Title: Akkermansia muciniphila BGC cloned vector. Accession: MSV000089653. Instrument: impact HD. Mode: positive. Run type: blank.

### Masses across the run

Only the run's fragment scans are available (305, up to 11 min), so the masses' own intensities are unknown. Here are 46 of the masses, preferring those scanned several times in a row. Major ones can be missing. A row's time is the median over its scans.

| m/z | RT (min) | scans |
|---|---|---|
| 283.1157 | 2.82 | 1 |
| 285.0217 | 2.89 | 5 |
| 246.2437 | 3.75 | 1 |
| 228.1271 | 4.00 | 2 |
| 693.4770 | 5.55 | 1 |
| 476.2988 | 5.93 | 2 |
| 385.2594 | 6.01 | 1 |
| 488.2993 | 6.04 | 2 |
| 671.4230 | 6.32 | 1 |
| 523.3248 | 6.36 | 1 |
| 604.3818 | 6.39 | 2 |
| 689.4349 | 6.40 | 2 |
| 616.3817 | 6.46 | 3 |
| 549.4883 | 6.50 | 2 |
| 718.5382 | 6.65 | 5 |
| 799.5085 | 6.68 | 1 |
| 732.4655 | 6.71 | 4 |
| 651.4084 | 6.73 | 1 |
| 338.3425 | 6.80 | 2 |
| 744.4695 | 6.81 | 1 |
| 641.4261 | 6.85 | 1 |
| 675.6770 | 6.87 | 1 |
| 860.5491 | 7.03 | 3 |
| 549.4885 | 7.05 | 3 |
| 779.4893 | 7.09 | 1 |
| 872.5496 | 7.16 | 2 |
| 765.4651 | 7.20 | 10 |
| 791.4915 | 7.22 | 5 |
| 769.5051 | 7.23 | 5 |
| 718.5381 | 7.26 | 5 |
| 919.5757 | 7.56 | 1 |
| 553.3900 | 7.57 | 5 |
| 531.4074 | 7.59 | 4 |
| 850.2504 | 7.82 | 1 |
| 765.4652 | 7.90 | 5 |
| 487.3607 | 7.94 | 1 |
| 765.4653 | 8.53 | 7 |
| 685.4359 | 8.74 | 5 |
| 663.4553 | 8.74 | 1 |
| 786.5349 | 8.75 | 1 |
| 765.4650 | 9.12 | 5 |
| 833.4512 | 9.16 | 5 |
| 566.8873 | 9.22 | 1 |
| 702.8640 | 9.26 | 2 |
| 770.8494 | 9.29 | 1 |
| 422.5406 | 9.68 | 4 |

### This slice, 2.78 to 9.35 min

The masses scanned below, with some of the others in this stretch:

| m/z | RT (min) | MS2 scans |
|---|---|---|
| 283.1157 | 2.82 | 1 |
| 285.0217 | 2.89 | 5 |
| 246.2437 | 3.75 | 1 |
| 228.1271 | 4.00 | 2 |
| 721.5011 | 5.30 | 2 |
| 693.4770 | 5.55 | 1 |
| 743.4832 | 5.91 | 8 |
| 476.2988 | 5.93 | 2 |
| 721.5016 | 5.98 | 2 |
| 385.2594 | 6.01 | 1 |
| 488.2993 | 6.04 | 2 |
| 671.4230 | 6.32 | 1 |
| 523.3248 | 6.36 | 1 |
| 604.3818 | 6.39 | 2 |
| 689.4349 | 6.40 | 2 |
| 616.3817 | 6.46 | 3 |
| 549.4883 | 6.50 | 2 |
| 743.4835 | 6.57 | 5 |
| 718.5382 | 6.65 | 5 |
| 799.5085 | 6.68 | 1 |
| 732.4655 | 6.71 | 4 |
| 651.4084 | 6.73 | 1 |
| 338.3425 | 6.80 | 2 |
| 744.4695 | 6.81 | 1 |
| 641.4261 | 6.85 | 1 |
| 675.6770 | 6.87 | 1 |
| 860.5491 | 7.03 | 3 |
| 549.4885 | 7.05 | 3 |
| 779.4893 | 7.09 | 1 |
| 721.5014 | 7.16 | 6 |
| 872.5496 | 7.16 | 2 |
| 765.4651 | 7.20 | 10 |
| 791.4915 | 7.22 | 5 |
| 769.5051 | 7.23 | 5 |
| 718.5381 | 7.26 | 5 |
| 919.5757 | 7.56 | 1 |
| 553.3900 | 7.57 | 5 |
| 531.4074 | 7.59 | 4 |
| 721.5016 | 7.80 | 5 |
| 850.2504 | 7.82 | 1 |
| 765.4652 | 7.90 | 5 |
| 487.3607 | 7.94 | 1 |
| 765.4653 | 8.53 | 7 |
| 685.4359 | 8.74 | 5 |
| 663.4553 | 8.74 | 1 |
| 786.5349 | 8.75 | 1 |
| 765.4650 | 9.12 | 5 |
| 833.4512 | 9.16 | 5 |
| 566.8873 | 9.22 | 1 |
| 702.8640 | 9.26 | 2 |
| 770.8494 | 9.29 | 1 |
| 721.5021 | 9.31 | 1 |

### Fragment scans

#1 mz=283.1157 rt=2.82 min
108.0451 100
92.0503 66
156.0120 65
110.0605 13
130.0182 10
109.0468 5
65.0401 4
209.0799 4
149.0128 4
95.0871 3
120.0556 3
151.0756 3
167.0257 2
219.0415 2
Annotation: Small ions: 110.0605 C6H8NO+, 108.0451 C6H6NO+, 92.0503 C6H6N+. Formula: undetermined. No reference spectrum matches.

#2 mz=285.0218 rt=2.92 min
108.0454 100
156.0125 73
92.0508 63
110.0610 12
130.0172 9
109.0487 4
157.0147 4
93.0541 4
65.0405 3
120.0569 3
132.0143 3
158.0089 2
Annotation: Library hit: Sulfachloropyridazine; C10H9ClN4O2S; [M+H]+; Nc1ccc(S(=O)(=O)Nc2ccc(Cl)nn2)cc1.
Peak assignments:
  m/z 108.0454 C6H6NO+
  m/z 110.0610 C6H8NO+
  m/z 120.0569 C6H6N3+
  m/z 130.0172 C4H5ClN3+ (*Nc1ccc(Cl)nn1)
  m/z 156.0125 C6H6NO2S+ (*S(=O)(=O)c1ccc(N)cc1)

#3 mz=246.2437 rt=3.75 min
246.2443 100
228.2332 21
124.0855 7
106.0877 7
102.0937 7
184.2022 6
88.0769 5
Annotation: Ion formula C14H32NO2+; adduct and structure open. A better scan would help confirm this.

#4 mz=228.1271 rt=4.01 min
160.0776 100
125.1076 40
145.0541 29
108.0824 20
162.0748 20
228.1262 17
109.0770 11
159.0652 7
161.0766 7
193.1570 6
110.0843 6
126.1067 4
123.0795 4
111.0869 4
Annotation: Small ions: 125.1076 C7H13N2+, 109.0770 C6H9N2+. Tentative formulas, best first: C9H18N5S+ 0.10. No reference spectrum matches.

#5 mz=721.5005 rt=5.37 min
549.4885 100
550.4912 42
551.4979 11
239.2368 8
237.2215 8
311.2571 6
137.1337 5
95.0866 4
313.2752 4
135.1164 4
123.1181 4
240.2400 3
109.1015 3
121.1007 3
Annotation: Likely formula C38H73O10P ([M+H]+, ion C38H74O10P+).
Peak assignments:
  m/z 95.0866 C7H11+
  m/z 137.1337 C10H17+
  m/z 237.2215 C16H29O+
  m/z 239.2368 C16H31O+
  m/z 313.2752 C19H37O3+
  m/z 549.4885 C35H65O4+

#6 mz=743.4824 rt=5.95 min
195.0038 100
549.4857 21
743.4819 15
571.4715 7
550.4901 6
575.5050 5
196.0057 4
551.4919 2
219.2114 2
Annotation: Likely formula C38H73O10P ([M+Na]+, ion C38H73NaO10P+).
Peak assignments:
  m/z 195.0038 C3H9NaO6P+
  m/z 549.4857 C33H66NaO4+
  m/z 743.4819 C38H73NaO10P+ precursor

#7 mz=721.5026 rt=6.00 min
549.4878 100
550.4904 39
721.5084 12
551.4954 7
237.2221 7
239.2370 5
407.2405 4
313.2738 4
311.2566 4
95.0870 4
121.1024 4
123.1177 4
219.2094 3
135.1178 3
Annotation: Likely formula C38H73O10P ([M+H]+, ion C38H74O10P+). Likely class: Glycerophospholipids.
Peak assignments:
  m/z 237.2221 C16H29O+
  m/z 239.2370 C16H31O+
  m/z 313.2738 C19H37O3+
  m/z 549.4878 C35H65O4+
  m/z 721.5084 C38H74O10P+ precursor

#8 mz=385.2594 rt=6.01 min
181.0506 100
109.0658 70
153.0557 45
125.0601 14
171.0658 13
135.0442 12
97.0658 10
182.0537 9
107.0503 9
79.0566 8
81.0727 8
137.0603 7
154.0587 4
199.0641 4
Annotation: Likely formula C21H36O6 ([M+H]+, ion C21H37O6+).
Chance of each structure for C21H36O6 [M+H]+:
  tributyl cyclohexane-1,2,3-tricarboxylate, CCCCOC(=O)C1CCCC(C(=O)OCCCC)C1C(=O)OCCCC, p=22%
  tributyl cyclohexane-1,2,4-tricarboxylate, CCCCOC(=O)C1CCC(C(=O)OCCCC)C(C(=O)OCCCC)C1, p=15%
  tris(2-methylpropyl) cyclohexane-1,2,3-tricarboxylate, CC(C)COC(=O)C1CCCC(C(=O)OCC(C)C)C1C(=O)OCC(C)C, p=9%
  tributyl cyclohexane-1,3,5-tricarboxylate, CCCCOC(=O)C1CC(C(=O)OCCCC)CC(C(=O)OCCCC)C1, p=6%
  tris(2-methylpropyl) cyclohexane-1,2,4-tricarboxylate, CC(C)COC(=O)C1CCC(C(=O)OCC(C)C)C(C(=O)OCC(C)C)C1, p=6%
  something else, p=42%
Peak assignments:
  m/z 97.0658 C6H9O+
  m/z 107.0503 C7H7O+
  m/z 109.0658 C7H9O+
  m/z 125.0601 C7H9O2+
  m/z 135.0442 C8H7O2+
  m/z 137.0603 C8H9O2+
  m/z 153.0557 C8H9O3+
  m/z 171.0658 C8H11O4+
  m/z 181.0506 C9H9O4+

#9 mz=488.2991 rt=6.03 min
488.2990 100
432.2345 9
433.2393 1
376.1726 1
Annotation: Tentative composition C26H43NNaO6+. A better scan would help confirm this.

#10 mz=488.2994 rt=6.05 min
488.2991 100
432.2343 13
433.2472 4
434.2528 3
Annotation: Tentative composition C26H43NNaO6+. A better scan would help confirm this.

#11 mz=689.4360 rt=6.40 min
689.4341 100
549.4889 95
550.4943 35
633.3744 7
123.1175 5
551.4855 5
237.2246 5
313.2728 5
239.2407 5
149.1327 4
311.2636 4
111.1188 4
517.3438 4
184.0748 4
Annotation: Tentative composition C34H57N8O7+. This spectrum alone may not be enough to confirm it. Some main peaks are unassigned, so the spectrum may be mixed.

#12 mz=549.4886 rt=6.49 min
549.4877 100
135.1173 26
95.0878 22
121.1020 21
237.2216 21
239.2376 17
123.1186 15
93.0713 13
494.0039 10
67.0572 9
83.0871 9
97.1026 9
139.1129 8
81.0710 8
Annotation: Small ions: 139.1129 C9H15O+, 135.1173 C10H15+, 121.1020 C9H13+. Formula: undetermined. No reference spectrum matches.

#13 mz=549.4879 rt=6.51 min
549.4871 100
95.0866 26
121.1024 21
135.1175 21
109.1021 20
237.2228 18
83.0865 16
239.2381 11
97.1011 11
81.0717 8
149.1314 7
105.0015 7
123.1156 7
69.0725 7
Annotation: Likely formula C35H66O5 ([M+H-H2O]+, ion C35H65O4+). Likely class: Glycerolipids.
Peak assignments:
  m/z 83.0865 C6H11+
  m/z 95.0866 C7H11+
  m/z 97.1011 C7H13+
  m/z 109.1021 C8H13+
  m/z 121.1024 C9H13+
  m/z 135.1175 C10H15+
  m/z 237.2228 C16H29O+
  m/z 239.2381 C16H31O+
  m/z 549.4871 C35H65O4+ precursor

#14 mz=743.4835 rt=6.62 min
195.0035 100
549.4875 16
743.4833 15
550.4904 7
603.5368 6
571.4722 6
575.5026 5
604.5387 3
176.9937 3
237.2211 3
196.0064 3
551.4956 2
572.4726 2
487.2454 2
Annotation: Likely formula C38H73O10P ([M+Na]+, ion C38H73NaO10P+). Likely class: Glycerophospholipids.
Peak assignments:
  m/z 195.0035 C3H9NaO6P+
  m/z 603.5368 C37H72NaO4+
  m/z 743.4833 C38H73NaO10P+ precursor

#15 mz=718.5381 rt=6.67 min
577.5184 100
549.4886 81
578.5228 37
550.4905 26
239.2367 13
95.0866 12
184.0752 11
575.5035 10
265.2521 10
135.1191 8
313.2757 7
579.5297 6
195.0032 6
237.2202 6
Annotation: Ion formula C39H77NO8P+; adduct and structure open. Likely class: Glycerophospholipids.
Peak assignments:
  m/z 95.0866 C7H11+
  m/z 239.2367 C16H31O+
  m/z 313.2757 C19H37O3+
  m/z 549.4886 C35H65O4+
  m/z 575.5035 C37H67O4+
  m/z 577.5184 C37H69O4+

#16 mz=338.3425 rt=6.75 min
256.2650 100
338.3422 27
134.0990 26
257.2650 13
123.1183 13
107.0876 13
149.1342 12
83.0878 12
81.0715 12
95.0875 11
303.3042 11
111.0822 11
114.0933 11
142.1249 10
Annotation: Likely formula C22H43NO ([M+H]+, ion C22H44NO+).

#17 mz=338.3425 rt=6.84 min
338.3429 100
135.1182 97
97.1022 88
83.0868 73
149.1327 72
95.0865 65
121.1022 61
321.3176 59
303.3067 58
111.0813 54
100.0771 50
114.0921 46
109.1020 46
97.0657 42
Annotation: Likely formula C22H43NO ([M+H]+, ion C22H44NO+). Likely class: Fatty Acyls.
Peak assignments:
  m/z 83.0868 C6H11+
  m/z 95.0865 C7H11+
  m/z 97.0657 C6H9O+
  m/z 97.1022 C7H13+
  m/z 109.1020 C8H13+
  m/z 111.0813 C7H11O+
  m/z 114.0921 C6H12NO+
  m/z 121.1022 C9H13+
  m/z 135.1182 C10H15+
  m/z 149.1327 C11H17+
  m/z 303.3067 C22H39+
  m/z 321.3176 C22H41O+
  m/z 338.3429 C22H44NO+ precursor

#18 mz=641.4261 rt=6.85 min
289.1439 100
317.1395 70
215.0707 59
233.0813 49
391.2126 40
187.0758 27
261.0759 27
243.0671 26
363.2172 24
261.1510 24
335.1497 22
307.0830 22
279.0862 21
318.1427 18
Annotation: Tentative composition C35H61O10+. Another ion of the same compound would help confirm this.
Peak assignments:
  m/z 187.0758 C12H11O2+
  m/z 215.0707 C13H11O3+
  m/z 233.0813 C13H13O4+
  m/z 243.0671 C14H11O4+
  m/z 261.0759 C14H13O5+
  m/z 279.0862 C14H15O6+
  m/z 289.1439 C17H21O4+
  m/z 307.0830 C15H15O7+
  m/z 317.1395 C18H21O5+
  m/z 335.1497 C18H23O6+
  m/z 363.2172 C21H31O5+

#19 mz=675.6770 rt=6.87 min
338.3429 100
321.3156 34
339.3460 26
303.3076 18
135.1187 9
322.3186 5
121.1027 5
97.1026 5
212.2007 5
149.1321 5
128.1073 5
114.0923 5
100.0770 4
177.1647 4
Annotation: Elutes with scan 16, and the two masses fit one molecule, C22H43NO, as [M+H]+ there and [2M+H]+ here. So this ion is probably C44H87N2O2+.
Peak assignments:
  m/z 100.0770 C5H10NO+
  m/z 114.0923 C6H12NO+
  m/z 128.1073 C7H14NO+
  m/z 149.1321 C11H17+
  m/z 177.1647 C13H21+
  m/z 212.2007 C13H26NO+
  m/z 321.3156 C22H41O+
  m/z 338.3429 C22H44NO+

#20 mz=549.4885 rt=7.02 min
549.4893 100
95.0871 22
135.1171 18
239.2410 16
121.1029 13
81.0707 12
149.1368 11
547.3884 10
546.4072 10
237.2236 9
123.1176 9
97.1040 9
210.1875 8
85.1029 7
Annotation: Small ions: 135.1171 C10H15+, 123.1176 C9H15+, 81.0707 C6H9+. Formula: undetermined. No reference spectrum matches.

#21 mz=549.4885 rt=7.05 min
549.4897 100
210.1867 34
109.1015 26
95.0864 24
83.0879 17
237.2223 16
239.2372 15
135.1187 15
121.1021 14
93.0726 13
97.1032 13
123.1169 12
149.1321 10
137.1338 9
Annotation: Small ions: 137.1338 C10H17+, 123.1169 C9H15+, 121.1021 C9H13+, 109.1015 C8H13+, 95.0864 C7H11+. Formula: undetermined. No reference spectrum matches.

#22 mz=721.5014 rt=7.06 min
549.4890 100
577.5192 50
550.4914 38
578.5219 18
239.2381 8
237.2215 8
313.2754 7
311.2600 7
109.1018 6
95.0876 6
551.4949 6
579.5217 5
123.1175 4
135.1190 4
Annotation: Likely formula C38H73O10P ([M+H]+, ion C38H74O10P+).
Peak assignments:
  m/z 109.1018 C8H13+
  m/z 123.1175 C9H15+
  m/z 237.2215 C16H29O+
  m/z 239.2381 C16H31O+
  m/z 311.2600 C19H35O3+
  m/z 313.2754 C19H37O3+
  m/z 549.4890 C35H65O4+
  m/z 577.5192 C37H69O4+

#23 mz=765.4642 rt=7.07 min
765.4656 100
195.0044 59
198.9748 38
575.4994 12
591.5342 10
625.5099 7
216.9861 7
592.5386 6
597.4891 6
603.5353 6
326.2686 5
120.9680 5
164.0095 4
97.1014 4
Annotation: Small ions: 97.1014 C7H13+. Formula: undetermined. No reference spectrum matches.

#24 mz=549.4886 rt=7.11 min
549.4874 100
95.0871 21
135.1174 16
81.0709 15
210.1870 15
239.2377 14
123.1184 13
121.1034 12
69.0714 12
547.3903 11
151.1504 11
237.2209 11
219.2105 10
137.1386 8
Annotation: Ion formula C35H65O4+; adduct and structure open.

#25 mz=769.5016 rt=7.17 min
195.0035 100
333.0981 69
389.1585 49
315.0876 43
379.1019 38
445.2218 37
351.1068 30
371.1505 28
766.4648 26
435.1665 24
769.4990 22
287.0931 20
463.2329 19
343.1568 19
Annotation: Tentative composition C40H75NaO10P+. This spectrum alone may not be enough to confirm it.

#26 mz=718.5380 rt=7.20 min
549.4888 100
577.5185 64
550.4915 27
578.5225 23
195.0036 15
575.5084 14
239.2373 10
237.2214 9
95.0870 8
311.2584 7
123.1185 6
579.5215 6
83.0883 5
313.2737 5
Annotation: phosphatidylethanolamine; PE 34:1; C39H76NO8P; [M+H]+.
Peak assignments:
  m/z 237.2214 C16H29O+
  m/z 239.2373 C16H31O+
  m/z 311.2584 C19H35O3+
  m/z 313.2737 C19H37O3+
  m/z 549.4888 C35H65O4+
  m/z 575.5084 C37H67O4+
  m/z 577.5185 C37H69O4+

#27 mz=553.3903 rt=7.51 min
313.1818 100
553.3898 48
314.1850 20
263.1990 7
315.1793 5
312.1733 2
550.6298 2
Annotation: Likely formula C30H58O5S ([M+Na]+, ion C30H58NaO5S+).
Chance of each structure for C30H58O5S [M+Na]+:
  Didodecyl 3,3'-sulphinylbispropionate, CCCCCCCCCCCCOC(=O)CC[S+]([O-])CCC(=O)OCCCCCCCCCCCC, p=37%
  something else, p=63%
Peak assignments:
  m/z 263.1990 C15H28NaO2+
  m/z 313.1818 C15H30NaO3S+
  m/z 553.3898 C30H58NaO5S+ precursor

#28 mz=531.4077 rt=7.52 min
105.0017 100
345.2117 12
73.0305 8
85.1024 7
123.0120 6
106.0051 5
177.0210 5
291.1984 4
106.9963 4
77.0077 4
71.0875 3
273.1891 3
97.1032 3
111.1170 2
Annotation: Comes out with scan 27, and together they fit one molecule, C30H58O5S, as [M+Na]+ there and [M+H]+ here. That would make the ion C30H59O5S+.
Chance of each structure for C30H58O5S [M+H]+:
  Didodecyl 3,3'-sulphinylbispropionate, CCCCCCCCCCCCOC(=O)CC[S+]([O-])CCC(=O)OCCCCCCCCCCCC, p=44%
  CCCCCCCCCCCCOC(=O)CCSCCC(=O)OCCCCCCC(O)CCCCC, p=4%
  CCCCCCCCCCCCOC(=O)CCSCC(O)C(=O)OCCCCCCCCCCCC, p=3%
  CCCCCCCCCCCCOC(=O)CCSCCC(=O)OCCCCCCCCCCCCO (in silico), p=3%
  something else, p=46%
Peak assignments:
  m/z 85.1024 C6H13+
  m/z 105.0017 C3H5O2S+
  m/z 123.0120 C3H7O3S+
  m/z 291.1984 C15H31O3S+
  m/z 345.2117 C18H33O4S+

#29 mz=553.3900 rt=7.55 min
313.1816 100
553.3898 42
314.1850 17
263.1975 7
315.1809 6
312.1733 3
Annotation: Likely formula C30H58O5S ([M+Na]+, ion C30H58NaO5S+).
Chance of each structure for C30H58O5S [M+Na]+:
  Didodecyl 3,3'-sulphinylbispropionate, CCCCCCCCCCCCOC(=O)CC[S+]([O-])CCC(=O)OCCCCCCCCCCCC, p=37%
  something else, p=63%
Peak assignments:
  m/z 313.1816 C15H30NaO3S+
  m/z 553.3898 C30H58NaO5S+ precursor

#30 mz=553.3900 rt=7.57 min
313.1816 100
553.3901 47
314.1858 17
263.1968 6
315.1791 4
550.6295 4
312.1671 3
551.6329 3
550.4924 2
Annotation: Likely formula C30H58O5S ([M+Na]+, ion C30H58NaO5S+).
Chance of each structure for C30H58O5S [M+Na]+:
  Didodecyl 3,3'-sulphinylbispropionate, CCCCCCCCCCCCOC(=O)CC[S+]([O-])CCC(=O)OCCCCCCCCCCCC, p=37%
  something else, p=63%
Peak assignments:
  m/z 313.1816 C15H30NaO3S+
  m/z 553.3901 C30H58NaO5S+ precursor

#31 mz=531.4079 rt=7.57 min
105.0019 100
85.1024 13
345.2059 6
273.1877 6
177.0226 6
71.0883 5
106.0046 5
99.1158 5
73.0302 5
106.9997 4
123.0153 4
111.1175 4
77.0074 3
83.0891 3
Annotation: Elutes with scan 27, and the two masses fit one molecule, C30H58O5S, as [M+Na]+ there and [M+H]+ here. So this ion is probably C30H59O5S+.

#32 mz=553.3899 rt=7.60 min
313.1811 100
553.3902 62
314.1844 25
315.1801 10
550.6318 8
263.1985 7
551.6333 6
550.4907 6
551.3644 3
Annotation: Likely formula C30H58O5S ([M+Na]+, ion C30H58NaO5S+).
Chance of each structure for C30H58O5S [M+Na]+:
  Didodecyl 3,3'-sulphinylbispropionate, CCCCCCCCCCCCOC(=O)CC[S+]([O-])CCC(=O)OCCCCCCCCCCCC, p=37%
  something else, p=63%
Peak assignments:
  m/z 263.1985 C15H28NaO2+
  m/z 313.1811 C15H30NaO3S+
  m/z 553.3902 C30H58NaO5S+ precursor

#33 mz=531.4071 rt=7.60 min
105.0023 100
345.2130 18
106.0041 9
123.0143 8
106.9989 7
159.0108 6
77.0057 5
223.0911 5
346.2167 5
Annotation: Comes out with scan 27, and together they fit one molecule, C30H58O5S, as [M+Na]+ there and [M+H]+ here. That would make the ion C30H59O5S+.

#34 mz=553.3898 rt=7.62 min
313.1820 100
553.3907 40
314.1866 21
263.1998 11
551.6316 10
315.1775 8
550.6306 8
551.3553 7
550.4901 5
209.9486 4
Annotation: Tentative composition C30H58NaO5S+.
Chance of each structure for C30H58O5S [M+Na]+:
  Didodecyl 3,3'-sulphinylbispropionate, CCCCCCCCCCCCOC(=O)CC[S+]([O-])CCC(=O)OCCCCCCCCCCCC, p=37%
  something else, p=63%
Peak assignments:
  m/z 263.1998 C15H28NaO2+
  m/z 313.1820 C15H30NaO3S+
  m/z 553.3907 C30H58NaO5S+ precursor

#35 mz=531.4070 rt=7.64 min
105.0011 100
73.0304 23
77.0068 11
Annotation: Elutes with scan 27, and together they fit one molecule, C30H58O5S, as [M+Na]+ there and [M+H]+ here. [M+H]+ of C30H58O5S; a weak lead is Didodecyl 3,3'-sulphinylbispropionate, CCCCCCCCCCCCOC(=O)CC[S+]([O-])CCC(=O)OCCCCCCCCCCCC or something close to it.
Peak assignments:
  m/z 77.0068 C2H5OS+
  m/z 105.0011 C3H5O2S+

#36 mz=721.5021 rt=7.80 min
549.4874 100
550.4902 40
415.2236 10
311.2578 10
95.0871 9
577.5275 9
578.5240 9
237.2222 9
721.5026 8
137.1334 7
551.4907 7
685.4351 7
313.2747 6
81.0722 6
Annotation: Tentative composition C38H74O10P+.
Peak assignments:
  m/z 137.1334 C10H17+
  m/z 237.2222 C16H29O+
  m/z 311.2578 C19H35O3+
  m/z 313.2747 C19H37O3+
  m/z 549.4874 C35H65O4+
  m/z 721.5026 C38H74O10P+ precursor

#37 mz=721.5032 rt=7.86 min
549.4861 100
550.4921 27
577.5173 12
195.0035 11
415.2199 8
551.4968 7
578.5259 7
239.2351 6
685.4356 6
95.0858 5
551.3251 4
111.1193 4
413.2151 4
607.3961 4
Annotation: Ion formula C38H74O10P+; adduct and structure open. Another ion of the same compound would help confirm this.

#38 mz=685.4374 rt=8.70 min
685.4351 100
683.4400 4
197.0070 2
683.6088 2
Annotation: Ion formula C42H63NaO4P+; adduct and structure open. Another ion of the same compound would help confirm this.

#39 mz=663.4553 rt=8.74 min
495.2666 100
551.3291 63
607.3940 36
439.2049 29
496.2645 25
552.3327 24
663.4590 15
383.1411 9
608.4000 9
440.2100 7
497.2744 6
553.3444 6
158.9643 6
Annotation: [M+H]+ of Tris(2,4-di-tert-butylphenyl)phosphate (C42H63O4P); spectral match. CC(C)(C)c1ccc(OP(=O)(Oc2ccc(C(C)(C)C)cc2C(C)(C)C)Oc2ccc(C(C)(C)C)cc2C(C)(C)C)c(C(C)(C)C)c1.
Peak assignments:
  m/z 383.1411 C22H24O4P+
  m/z 439.2049 C26H32O4P+
  m/z 495.2666 C30H40O4P+
  m/z 551.3291 C34H48O4P+
  m/z 607.3940 C38H56O4P+
  m/z 663.4590 C42H64O4P+ precursor

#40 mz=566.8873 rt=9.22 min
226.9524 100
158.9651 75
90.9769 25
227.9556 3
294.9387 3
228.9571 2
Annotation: Likely salt cluster ion.

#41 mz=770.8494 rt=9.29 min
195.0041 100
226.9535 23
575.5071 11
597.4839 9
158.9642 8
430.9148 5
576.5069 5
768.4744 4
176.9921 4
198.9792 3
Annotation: Likely salt cluster ion. A better scan would help confirm this.

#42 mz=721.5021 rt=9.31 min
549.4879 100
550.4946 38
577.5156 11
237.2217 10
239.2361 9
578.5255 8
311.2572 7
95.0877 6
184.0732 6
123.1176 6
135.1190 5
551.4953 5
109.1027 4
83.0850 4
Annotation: Likely formula C38H73O10P ([M+H]+, ion C38H74O10P+).
Peak assignments:
  m/z 123.1176 C9H15+
  m/z 237.2217 C16H29O+
  m/z 549.4879 C35H65O4+

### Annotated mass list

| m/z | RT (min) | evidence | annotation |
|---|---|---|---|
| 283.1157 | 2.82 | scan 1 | unknown |
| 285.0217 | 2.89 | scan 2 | putatively Sulfachloropyridazine, C10H9ClN4O2S [M+H]+, often an added standard |
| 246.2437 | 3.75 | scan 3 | probably C14H32NO2+ |
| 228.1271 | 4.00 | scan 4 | unknown |
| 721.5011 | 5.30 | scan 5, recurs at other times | probably C38H73O10P [M+H]+ (perhaps background, or a peak's tail) |
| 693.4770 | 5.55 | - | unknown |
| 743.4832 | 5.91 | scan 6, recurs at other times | probably C38H73O10P [M+Na]+ (perhaps background, or a peak's tail) |
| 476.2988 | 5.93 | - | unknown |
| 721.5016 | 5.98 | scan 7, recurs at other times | probably C38H73O10P [M+H]+ (perhaps background, or a peak's tail) |
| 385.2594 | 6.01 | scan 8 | probably C21H36O6 [M+H]+ |
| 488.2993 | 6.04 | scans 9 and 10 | tentatively C26H43NNaO6+ |
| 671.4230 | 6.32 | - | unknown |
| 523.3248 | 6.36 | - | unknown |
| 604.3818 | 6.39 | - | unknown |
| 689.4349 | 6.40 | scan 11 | tentatively C34H57N8O7+ (the spectrum may be mixed) |
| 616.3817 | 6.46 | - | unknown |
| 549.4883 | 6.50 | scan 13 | probably C35H66O5 [M+H-H2O]+ |
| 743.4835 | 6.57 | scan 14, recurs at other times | probably C38H73O10P [M+Na]+ (perhaps background, or a peak's tail) |
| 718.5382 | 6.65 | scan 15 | C39H77NO8P+ |
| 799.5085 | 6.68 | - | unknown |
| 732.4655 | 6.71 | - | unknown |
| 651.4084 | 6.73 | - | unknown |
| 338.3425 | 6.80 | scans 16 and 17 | probably C22H43NO [M+H]+ |
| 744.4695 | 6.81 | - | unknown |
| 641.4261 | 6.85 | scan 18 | tentatively C35H61O10+ |
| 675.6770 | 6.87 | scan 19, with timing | probably [2M+H]+ of the molecule that gives 338.3425 (C22H43NO) |
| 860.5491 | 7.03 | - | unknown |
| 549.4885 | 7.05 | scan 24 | probably C35H65O4+ |
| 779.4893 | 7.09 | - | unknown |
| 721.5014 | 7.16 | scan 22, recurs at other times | probably C38H73O10P [M+H]+ (perhaps background, or a peak's tail) |
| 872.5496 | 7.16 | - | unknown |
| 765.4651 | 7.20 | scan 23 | unknown |
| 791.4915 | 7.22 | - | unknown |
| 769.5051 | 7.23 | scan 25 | tentatively C40H75NaO10P+ |
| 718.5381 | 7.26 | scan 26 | PE 34:1, C39H76NO8P [M+H]+ |
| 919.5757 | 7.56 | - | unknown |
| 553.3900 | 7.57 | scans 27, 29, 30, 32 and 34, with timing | probably [M+Na]+ of the molecule that gives 531.4074 (tentatively Didodecyl 3,3'-sulphinylbispropionate or an isomer), usually a lab contaminant |
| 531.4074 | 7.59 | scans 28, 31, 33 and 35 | tentatively Didodecyl 3,3'-sulphinylbispropionate or an isomer, C30H58O5S [M+H]+, usually a lab contaminant |
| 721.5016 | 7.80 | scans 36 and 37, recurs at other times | tentatively C38H74O10P+ (perhaps background, or a peak's tail) |
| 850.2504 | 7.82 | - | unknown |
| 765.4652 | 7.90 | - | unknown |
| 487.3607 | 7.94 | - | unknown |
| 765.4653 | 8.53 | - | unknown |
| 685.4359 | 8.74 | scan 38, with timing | probably [M+Na]+ of the molecule that gives 663.4553 (putatively Tris(2,4-di-tert-butylphenyl)phosphate), usually a lab contaminant |
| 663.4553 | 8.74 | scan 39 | putatively Tris(2,4-di-tert-butylphenyl)phosphate, C42H63O4P [M+H]+, usually a lab contaminant |
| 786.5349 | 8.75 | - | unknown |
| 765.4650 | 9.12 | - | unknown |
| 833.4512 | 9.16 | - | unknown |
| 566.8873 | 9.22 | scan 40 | probably a salt cluster ion |
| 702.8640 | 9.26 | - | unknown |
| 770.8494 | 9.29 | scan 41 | probably a salt cluster ion |
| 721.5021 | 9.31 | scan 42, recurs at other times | probably C38H73O10P [M+H]+ (perhaps background, or a peak's tail) |

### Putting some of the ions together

- At 6.80 min, 2 masses probably come from one molecule, C22H43NO: 338.3425 [M+H]+ and 675.6770 [2M+H]+.
- At 7.59 min, 2 masses probably come from one molecule, tentatively Didodecyl 3,3'-sulphinylbispropionate or an isomer (C30H58O5S), usually a lab contaminant: 531.4074 [M+H]+ and 553.3900 [M+Na]+.
- At 8.74 min, 2 masses probably come from one molecule, putatively Tris(2,4-di-tert-butylphenyl)phosphate (C42H63O4P), usually a lab contaminant: 663.4553 [M+H]+ and 685.4359 [M+Na]+.